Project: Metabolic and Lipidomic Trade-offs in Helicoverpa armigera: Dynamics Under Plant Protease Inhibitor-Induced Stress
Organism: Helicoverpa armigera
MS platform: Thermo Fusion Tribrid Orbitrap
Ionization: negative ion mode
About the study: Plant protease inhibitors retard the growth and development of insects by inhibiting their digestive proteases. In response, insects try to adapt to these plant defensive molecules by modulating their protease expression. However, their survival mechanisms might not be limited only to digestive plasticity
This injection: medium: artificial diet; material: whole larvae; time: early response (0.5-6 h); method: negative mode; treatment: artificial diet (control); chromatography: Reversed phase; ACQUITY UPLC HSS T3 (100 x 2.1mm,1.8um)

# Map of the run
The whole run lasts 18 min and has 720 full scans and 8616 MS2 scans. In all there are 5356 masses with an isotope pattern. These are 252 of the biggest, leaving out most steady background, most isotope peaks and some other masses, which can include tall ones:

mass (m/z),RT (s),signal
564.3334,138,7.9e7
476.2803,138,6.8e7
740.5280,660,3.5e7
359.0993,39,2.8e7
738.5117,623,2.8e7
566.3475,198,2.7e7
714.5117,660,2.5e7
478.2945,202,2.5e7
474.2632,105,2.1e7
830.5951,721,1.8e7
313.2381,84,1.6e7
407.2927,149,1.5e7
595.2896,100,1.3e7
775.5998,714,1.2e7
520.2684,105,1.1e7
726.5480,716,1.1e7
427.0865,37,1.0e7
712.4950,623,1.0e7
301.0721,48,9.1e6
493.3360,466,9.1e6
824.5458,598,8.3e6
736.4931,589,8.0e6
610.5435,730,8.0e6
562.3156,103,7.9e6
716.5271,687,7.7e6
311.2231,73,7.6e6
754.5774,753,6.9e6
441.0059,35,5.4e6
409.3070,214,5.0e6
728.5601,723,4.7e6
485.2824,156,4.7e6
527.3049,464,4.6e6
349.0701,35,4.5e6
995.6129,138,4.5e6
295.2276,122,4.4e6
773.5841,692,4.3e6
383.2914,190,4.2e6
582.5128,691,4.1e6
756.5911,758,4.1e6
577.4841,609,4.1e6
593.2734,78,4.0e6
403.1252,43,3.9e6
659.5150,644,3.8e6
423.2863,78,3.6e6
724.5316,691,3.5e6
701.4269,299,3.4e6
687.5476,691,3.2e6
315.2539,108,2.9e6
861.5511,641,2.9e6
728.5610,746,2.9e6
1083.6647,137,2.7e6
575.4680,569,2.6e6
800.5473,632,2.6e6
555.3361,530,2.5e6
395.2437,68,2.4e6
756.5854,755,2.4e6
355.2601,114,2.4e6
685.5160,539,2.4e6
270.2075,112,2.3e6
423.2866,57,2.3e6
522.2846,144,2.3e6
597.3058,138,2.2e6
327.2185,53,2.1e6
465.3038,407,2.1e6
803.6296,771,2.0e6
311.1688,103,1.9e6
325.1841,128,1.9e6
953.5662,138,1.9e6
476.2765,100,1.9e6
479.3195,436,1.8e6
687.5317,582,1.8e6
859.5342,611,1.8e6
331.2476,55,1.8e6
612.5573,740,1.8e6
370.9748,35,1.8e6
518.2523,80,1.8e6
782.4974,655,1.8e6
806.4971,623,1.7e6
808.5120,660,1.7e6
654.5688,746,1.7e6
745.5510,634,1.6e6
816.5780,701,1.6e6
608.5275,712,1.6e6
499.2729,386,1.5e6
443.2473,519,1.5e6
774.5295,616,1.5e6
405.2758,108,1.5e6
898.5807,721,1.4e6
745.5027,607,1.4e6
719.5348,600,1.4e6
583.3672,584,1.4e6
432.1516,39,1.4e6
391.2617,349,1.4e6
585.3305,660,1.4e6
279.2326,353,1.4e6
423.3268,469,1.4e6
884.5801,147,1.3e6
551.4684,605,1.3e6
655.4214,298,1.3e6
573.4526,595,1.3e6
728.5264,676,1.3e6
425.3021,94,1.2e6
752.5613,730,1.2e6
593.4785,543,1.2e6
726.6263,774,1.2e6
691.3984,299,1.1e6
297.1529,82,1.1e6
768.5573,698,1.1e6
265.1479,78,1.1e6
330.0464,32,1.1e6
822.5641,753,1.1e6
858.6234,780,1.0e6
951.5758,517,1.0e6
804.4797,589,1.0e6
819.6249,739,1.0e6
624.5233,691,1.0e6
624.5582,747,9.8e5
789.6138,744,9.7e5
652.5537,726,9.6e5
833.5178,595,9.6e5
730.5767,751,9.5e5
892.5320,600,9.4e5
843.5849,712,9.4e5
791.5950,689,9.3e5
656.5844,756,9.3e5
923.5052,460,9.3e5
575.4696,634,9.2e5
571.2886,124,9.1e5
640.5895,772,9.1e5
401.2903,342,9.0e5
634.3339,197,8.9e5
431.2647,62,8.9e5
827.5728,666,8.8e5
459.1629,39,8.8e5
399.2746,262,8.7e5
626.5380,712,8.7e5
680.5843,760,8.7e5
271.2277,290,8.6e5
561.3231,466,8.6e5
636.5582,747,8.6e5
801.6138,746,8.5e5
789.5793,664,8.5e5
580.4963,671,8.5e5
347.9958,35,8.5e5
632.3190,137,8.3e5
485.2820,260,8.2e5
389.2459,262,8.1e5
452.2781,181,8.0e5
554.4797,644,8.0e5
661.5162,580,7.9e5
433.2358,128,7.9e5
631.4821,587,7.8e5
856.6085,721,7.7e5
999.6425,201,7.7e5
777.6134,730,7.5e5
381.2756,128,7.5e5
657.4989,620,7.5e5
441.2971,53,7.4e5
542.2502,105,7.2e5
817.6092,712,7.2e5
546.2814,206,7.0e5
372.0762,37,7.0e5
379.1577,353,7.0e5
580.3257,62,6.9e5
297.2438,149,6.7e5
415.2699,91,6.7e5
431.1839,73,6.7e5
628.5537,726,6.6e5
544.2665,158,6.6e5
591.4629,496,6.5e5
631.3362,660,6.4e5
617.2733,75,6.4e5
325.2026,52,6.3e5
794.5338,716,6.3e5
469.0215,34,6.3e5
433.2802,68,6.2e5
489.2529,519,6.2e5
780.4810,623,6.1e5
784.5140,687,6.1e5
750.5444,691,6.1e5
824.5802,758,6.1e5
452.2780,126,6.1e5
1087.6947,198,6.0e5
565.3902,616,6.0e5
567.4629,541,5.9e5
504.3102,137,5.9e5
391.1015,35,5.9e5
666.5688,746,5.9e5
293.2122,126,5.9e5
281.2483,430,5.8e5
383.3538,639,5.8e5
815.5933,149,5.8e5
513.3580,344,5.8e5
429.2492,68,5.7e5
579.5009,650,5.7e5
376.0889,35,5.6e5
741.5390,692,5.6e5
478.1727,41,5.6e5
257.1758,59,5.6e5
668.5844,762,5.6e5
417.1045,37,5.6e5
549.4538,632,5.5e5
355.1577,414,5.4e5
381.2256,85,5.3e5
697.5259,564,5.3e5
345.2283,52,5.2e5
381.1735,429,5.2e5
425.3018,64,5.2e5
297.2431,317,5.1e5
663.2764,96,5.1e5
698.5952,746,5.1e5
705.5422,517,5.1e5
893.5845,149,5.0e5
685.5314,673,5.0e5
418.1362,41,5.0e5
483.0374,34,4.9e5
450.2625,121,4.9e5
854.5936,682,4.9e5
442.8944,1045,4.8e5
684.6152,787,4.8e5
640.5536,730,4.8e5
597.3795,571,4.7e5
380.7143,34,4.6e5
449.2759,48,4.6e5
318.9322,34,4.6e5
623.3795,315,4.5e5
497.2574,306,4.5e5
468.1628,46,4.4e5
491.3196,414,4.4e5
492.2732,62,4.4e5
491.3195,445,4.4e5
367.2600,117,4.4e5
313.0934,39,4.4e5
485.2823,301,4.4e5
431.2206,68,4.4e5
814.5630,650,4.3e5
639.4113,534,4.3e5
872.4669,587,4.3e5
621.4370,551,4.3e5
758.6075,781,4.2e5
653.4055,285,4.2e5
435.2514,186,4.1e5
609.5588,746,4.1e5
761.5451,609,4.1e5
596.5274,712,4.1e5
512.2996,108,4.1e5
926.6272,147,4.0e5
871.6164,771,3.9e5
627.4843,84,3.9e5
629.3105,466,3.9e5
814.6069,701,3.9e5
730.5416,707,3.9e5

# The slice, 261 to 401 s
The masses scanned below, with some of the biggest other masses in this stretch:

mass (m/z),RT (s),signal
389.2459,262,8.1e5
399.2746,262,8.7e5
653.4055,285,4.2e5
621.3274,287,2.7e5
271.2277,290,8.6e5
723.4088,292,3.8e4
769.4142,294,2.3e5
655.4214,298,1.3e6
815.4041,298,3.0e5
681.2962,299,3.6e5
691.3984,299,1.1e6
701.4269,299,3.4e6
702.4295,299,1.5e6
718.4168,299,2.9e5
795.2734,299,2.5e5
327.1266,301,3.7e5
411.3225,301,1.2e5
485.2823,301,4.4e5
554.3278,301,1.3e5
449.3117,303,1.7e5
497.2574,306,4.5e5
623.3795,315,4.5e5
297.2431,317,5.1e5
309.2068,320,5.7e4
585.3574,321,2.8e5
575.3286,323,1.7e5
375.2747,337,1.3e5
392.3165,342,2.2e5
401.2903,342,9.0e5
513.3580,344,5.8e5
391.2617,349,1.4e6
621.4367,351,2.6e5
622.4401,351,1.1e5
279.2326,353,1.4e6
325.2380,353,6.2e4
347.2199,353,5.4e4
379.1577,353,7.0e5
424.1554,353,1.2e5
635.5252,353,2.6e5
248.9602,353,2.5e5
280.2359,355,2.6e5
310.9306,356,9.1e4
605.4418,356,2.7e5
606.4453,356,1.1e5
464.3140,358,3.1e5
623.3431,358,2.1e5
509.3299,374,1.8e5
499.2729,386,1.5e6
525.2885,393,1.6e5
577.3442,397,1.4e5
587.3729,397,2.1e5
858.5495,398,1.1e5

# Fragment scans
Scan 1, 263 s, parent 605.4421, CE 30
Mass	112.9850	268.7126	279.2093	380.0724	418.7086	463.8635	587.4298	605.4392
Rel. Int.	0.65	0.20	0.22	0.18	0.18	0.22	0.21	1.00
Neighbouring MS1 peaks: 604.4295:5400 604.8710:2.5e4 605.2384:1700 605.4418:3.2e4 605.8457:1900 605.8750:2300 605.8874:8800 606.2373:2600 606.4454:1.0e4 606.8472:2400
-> Tentative composition C36H61O7-. Some main peaks are unassigned, so the spectrum may be mixed. The spectrum may be mixed.

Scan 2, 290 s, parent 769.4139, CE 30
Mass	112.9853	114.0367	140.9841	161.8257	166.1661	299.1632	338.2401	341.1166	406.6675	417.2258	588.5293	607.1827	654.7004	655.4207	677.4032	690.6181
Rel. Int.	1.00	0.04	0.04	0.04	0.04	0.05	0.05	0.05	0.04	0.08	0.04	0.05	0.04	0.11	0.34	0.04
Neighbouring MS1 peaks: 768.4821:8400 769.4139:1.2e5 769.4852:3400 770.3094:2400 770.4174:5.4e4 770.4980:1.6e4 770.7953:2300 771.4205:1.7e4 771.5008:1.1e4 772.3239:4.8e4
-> The ion is C41H60F3O10-. Another ion of the same compound would help confirm this.

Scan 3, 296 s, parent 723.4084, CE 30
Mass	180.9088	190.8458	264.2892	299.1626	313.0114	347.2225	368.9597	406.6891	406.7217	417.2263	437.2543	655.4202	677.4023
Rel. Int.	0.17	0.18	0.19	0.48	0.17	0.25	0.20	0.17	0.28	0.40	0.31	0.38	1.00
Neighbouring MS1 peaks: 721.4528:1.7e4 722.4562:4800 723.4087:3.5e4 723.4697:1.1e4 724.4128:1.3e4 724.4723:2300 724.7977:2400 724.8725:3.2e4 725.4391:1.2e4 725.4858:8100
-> The ion is C40H60NaO10-. Another ion of the same compound would help confirm this.

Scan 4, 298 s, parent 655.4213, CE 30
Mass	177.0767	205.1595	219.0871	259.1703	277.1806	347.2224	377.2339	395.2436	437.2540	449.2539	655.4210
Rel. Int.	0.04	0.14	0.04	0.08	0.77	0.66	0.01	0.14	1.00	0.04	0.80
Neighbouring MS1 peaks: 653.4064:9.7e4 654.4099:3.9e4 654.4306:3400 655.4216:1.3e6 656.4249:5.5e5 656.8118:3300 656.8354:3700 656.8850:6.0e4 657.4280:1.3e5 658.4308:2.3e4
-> Likely formula C39H60O8 ([M-H]-, ion C39H59O8-). Likely class: Benzene and substituted derivatives.
Possible structures for C39H60O8 [M-H]- (probability):
- CC(C)(C)c1cc(CCC(=O)OCC(CO)(CO)COC(=O)CCc2cc(C(C)(C)C)c(O)c(C(C)(C)C)c2)cc(C(C)(C)C)c1O: 55%
- something else: 45%

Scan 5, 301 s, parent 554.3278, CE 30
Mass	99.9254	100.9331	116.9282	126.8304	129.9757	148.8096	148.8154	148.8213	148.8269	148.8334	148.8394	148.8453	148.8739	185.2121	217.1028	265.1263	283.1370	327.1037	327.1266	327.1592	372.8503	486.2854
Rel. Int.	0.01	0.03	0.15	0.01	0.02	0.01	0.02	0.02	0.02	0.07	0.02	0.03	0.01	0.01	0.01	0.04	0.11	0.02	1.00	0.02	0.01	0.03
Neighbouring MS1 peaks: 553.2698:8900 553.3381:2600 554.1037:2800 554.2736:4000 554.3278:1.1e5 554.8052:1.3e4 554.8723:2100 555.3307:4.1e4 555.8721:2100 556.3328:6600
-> Tentative formulas, best first: C36H44NO4- 0.21.

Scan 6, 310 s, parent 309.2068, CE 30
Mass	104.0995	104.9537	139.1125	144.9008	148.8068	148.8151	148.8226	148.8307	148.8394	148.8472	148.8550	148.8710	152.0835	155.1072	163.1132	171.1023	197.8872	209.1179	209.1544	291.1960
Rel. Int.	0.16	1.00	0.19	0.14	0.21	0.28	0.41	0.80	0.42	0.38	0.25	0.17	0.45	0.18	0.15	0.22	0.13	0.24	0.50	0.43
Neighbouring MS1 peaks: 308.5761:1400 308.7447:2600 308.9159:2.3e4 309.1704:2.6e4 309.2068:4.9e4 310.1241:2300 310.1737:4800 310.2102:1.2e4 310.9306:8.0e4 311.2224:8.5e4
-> The ion is C18H29O4-. Some main peaks are unassigned, so the spectrum may be mixed. The spectrum may be mixed.

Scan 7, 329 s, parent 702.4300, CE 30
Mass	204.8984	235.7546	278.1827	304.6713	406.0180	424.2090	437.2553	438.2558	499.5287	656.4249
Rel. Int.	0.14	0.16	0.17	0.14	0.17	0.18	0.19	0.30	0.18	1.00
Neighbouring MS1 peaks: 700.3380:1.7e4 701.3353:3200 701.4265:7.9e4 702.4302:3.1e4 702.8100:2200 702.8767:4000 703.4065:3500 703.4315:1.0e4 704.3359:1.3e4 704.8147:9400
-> Tentative composition C40H61O10-. The selected precursor is its M+1 isotope peak.

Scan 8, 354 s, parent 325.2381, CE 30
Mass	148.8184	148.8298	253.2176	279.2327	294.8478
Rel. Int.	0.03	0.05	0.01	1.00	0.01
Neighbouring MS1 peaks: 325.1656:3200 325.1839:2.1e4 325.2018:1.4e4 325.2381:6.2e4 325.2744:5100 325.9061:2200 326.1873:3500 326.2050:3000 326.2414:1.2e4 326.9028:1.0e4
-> The ion is C19H33O4-.

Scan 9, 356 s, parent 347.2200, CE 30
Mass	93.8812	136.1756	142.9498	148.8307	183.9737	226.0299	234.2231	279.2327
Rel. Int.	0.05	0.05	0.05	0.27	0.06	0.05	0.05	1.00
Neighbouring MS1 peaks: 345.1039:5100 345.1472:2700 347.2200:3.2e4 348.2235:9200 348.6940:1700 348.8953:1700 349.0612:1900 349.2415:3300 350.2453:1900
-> The ion is C19H32NaO4-. Another ion of the same compound would help confirm this.

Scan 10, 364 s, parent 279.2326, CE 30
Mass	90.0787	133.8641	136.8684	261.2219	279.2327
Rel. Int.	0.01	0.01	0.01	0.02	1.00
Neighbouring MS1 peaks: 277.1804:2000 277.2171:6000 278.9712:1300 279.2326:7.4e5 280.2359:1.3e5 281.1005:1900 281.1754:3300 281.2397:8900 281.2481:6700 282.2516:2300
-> The ion is C18H31O2-. Possibly formed in the source.

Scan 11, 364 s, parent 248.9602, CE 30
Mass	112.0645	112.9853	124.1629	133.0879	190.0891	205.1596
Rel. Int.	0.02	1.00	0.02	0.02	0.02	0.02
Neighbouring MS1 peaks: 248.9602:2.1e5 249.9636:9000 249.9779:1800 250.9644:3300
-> Reads as inorganic or metal-containing ion.

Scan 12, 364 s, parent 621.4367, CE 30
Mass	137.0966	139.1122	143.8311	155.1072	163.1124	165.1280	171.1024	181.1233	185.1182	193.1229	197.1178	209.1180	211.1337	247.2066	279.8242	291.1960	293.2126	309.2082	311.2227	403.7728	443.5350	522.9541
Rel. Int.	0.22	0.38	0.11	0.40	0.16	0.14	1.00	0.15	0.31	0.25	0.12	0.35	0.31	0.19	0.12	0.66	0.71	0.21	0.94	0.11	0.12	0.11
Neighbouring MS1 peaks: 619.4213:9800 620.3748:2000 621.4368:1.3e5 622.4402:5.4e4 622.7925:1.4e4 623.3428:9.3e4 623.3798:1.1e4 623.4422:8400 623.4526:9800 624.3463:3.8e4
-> The ion is C36H61O8-. This scan alone may not settle the call.

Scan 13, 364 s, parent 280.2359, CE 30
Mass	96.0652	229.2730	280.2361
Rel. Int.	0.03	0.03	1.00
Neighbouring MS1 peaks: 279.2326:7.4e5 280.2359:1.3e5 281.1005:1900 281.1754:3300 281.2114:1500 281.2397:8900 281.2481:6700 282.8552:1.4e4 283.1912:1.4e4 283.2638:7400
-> Tentative composition C18H31O2-. The selected precursor is its M+1 isotope peak.

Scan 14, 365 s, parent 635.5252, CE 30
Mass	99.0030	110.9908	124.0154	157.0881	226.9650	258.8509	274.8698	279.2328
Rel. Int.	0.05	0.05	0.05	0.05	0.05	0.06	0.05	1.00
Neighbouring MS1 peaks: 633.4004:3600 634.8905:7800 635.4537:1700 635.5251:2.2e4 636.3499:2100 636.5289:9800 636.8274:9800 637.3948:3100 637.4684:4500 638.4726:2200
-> Tentative composition C39H71O6-.

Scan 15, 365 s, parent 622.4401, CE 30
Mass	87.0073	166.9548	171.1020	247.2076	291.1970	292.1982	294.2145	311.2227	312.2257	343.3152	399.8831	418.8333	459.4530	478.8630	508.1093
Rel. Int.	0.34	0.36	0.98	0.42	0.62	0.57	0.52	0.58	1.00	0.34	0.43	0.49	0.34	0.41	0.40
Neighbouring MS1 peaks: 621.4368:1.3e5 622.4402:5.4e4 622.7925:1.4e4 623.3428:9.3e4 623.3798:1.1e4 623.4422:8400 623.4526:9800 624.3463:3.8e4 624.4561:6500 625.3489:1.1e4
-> The ion is C36H61O8-. The selected precursor is its M+1 isotope peak.

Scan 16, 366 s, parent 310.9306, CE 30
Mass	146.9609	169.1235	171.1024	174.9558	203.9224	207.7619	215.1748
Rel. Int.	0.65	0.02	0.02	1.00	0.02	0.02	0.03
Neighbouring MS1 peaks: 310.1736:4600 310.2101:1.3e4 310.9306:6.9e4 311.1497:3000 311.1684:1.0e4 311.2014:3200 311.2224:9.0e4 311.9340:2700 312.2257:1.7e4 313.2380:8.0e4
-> Reads as inorganic or metal-containing ion. The spectrum may be mixed.

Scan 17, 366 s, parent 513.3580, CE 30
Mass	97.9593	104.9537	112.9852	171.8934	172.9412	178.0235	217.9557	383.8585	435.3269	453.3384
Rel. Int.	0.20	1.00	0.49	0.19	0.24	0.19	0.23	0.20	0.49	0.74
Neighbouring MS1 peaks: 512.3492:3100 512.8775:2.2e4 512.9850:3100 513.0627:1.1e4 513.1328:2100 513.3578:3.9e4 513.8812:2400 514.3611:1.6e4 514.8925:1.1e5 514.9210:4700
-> Tentative composition C32H49O5-. This scan alone may not settle the call. Some main peaks are unassigned, so the spectrum may be mixed. The spectrum may be mixed.

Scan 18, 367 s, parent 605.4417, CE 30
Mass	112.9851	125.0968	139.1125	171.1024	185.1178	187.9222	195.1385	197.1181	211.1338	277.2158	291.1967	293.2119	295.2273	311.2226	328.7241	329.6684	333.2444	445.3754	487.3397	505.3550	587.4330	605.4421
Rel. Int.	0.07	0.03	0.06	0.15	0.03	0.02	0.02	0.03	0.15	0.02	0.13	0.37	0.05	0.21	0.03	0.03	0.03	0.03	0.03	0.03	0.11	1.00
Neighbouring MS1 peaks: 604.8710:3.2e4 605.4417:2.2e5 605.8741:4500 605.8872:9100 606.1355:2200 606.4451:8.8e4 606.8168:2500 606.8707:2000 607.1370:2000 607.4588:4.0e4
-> Tentative composition C36H61O7-.

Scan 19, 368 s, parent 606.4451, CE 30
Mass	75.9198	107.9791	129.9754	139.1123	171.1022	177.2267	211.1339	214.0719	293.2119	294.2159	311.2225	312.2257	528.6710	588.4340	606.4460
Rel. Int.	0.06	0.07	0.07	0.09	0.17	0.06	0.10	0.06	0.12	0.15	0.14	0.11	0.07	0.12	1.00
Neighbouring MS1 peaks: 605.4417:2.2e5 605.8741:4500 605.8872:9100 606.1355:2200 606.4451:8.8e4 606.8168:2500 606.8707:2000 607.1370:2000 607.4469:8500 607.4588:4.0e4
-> Tentative composition C36H61O7-. The selected precursor is its M+1 isotope peak.

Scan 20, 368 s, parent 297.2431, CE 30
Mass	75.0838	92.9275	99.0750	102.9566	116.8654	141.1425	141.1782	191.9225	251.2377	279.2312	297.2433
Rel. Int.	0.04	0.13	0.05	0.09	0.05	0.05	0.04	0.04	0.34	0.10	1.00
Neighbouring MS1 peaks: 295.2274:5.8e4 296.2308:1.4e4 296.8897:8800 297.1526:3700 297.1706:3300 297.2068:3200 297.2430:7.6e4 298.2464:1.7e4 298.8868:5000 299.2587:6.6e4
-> Tentative composition C18H33O3-.

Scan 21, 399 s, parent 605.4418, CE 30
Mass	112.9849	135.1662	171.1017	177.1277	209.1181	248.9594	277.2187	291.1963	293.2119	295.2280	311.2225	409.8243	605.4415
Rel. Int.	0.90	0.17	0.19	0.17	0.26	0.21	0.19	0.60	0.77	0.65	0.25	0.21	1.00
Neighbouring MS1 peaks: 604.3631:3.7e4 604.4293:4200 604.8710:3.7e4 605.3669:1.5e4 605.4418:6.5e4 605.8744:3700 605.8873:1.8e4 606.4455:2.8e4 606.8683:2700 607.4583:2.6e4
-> Tentative composition C36H61O7-. This scan alone may not settle the call. The spectrum may be mixed.

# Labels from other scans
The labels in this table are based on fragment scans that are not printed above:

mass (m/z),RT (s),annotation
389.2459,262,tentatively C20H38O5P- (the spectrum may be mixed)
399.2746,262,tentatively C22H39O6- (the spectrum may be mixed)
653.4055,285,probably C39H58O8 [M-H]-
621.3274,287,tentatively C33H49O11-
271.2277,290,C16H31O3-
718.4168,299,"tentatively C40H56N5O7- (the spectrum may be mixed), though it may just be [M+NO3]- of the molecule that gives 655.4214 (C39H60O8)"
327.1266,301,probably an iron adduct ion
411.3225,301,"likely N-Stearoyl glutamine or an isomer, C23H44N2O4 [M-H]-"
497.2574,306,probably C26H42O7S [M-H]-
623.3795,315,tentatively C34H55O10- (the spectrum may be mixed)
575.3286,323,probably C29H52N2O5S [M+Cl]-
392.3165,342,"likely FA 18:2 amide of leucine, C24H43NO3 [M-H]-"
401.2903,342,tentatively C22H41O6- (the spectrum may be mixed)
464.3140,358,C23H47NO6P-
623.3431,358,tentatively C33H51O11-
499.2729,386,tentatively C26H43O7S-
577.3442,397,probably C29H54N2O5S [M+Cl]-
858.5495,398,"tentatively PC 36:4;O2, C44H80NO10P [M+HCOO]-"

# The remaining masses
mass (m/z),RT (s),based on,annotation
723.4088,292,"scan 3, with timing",probably [M-H+HCOONa]- of the molecule that gives 655.4214 (C39H60O8)
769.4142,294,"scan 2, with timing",probably [M+CF3COO]- of the molecule that gives 655.4214 (C39H60O8)
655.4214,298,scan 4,probably C39H60O8 [M-H]-
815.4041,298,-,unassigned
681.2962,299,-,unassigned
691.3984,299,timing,probably [M+Cl]- of the molecule that gives 655.4214 (C39H60O8)
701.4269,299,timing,probably [M+HCOO]- of the molecule that gives 655.4214 (C39H60O8)
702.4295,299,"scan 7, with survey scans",probably an isotope peak of 701.4269
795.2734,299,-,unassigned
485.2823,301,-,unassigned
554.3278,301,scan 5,unassigned
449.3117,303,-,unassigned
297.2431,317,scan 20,tentatively C18H33O3-
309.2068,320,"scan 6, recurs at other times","probably C18H29O4- (the spectrum may be mixed) (perhaps background, or a peak's tail)"
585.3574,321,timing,probably [M+HCOO]- of the molecule that gives 575.3286 (C29H52N2O5S)
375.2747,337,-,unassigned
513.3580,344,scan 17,tentatively C32H49O5- (the spectrum may be mixed)
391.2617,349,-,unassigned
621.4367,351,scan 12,probably C36H61O8-
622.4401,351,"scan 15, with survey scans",probably an isotope peak of 621.4367
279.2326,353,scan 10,C18H31O2-
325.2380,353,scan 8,C19H33O4-
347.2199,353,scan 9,probably C19H32NaO4-
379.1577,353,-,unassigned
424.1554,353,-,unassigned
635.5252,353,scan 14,tentatively C39H71O6-
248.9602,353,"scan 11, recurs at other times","probably an inorganic or metal-containing ion (perhaps background, or a peak's tail)"
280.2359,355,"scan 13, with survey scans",probably an isotope peak of 279.2326
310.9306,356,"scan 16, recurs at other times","probably an inorganic or metal-containing ion (perhaps background, or a peak's tail)"
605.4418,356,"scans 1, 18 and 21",tentatively C36H61O7- (the spectrum may be mixed)
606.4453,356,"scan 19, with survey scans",probably an isotope peak of 605.4418
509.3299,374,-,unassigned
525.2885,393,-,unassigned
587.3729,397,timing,probably [M+HCOO]- of the molecule that gives 577.3442 (C29H54N2O5S)

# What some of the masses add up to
- At 298 s, 5 masses probably come from one molecule, C39H60O8: 655.4214 [M-H]-, 701.4269 [M+HCOO]-, 691.3984 [M+Cl]-, 723.4088 [M-H+HCOONa]- and 769.4142 [M+CF3COO]-.
- At 323 s, 2 masses probably come from one molecule, C29H52N2O5S: 575.3286 [M+Cl]- and 585.3574 [M+HCOO]-.
- At 397 s, 2 masses probably come from one molecule, C29H54N2O5S: 577.3442 [M+Cl]- and 587.3729 [M+HCOO]-.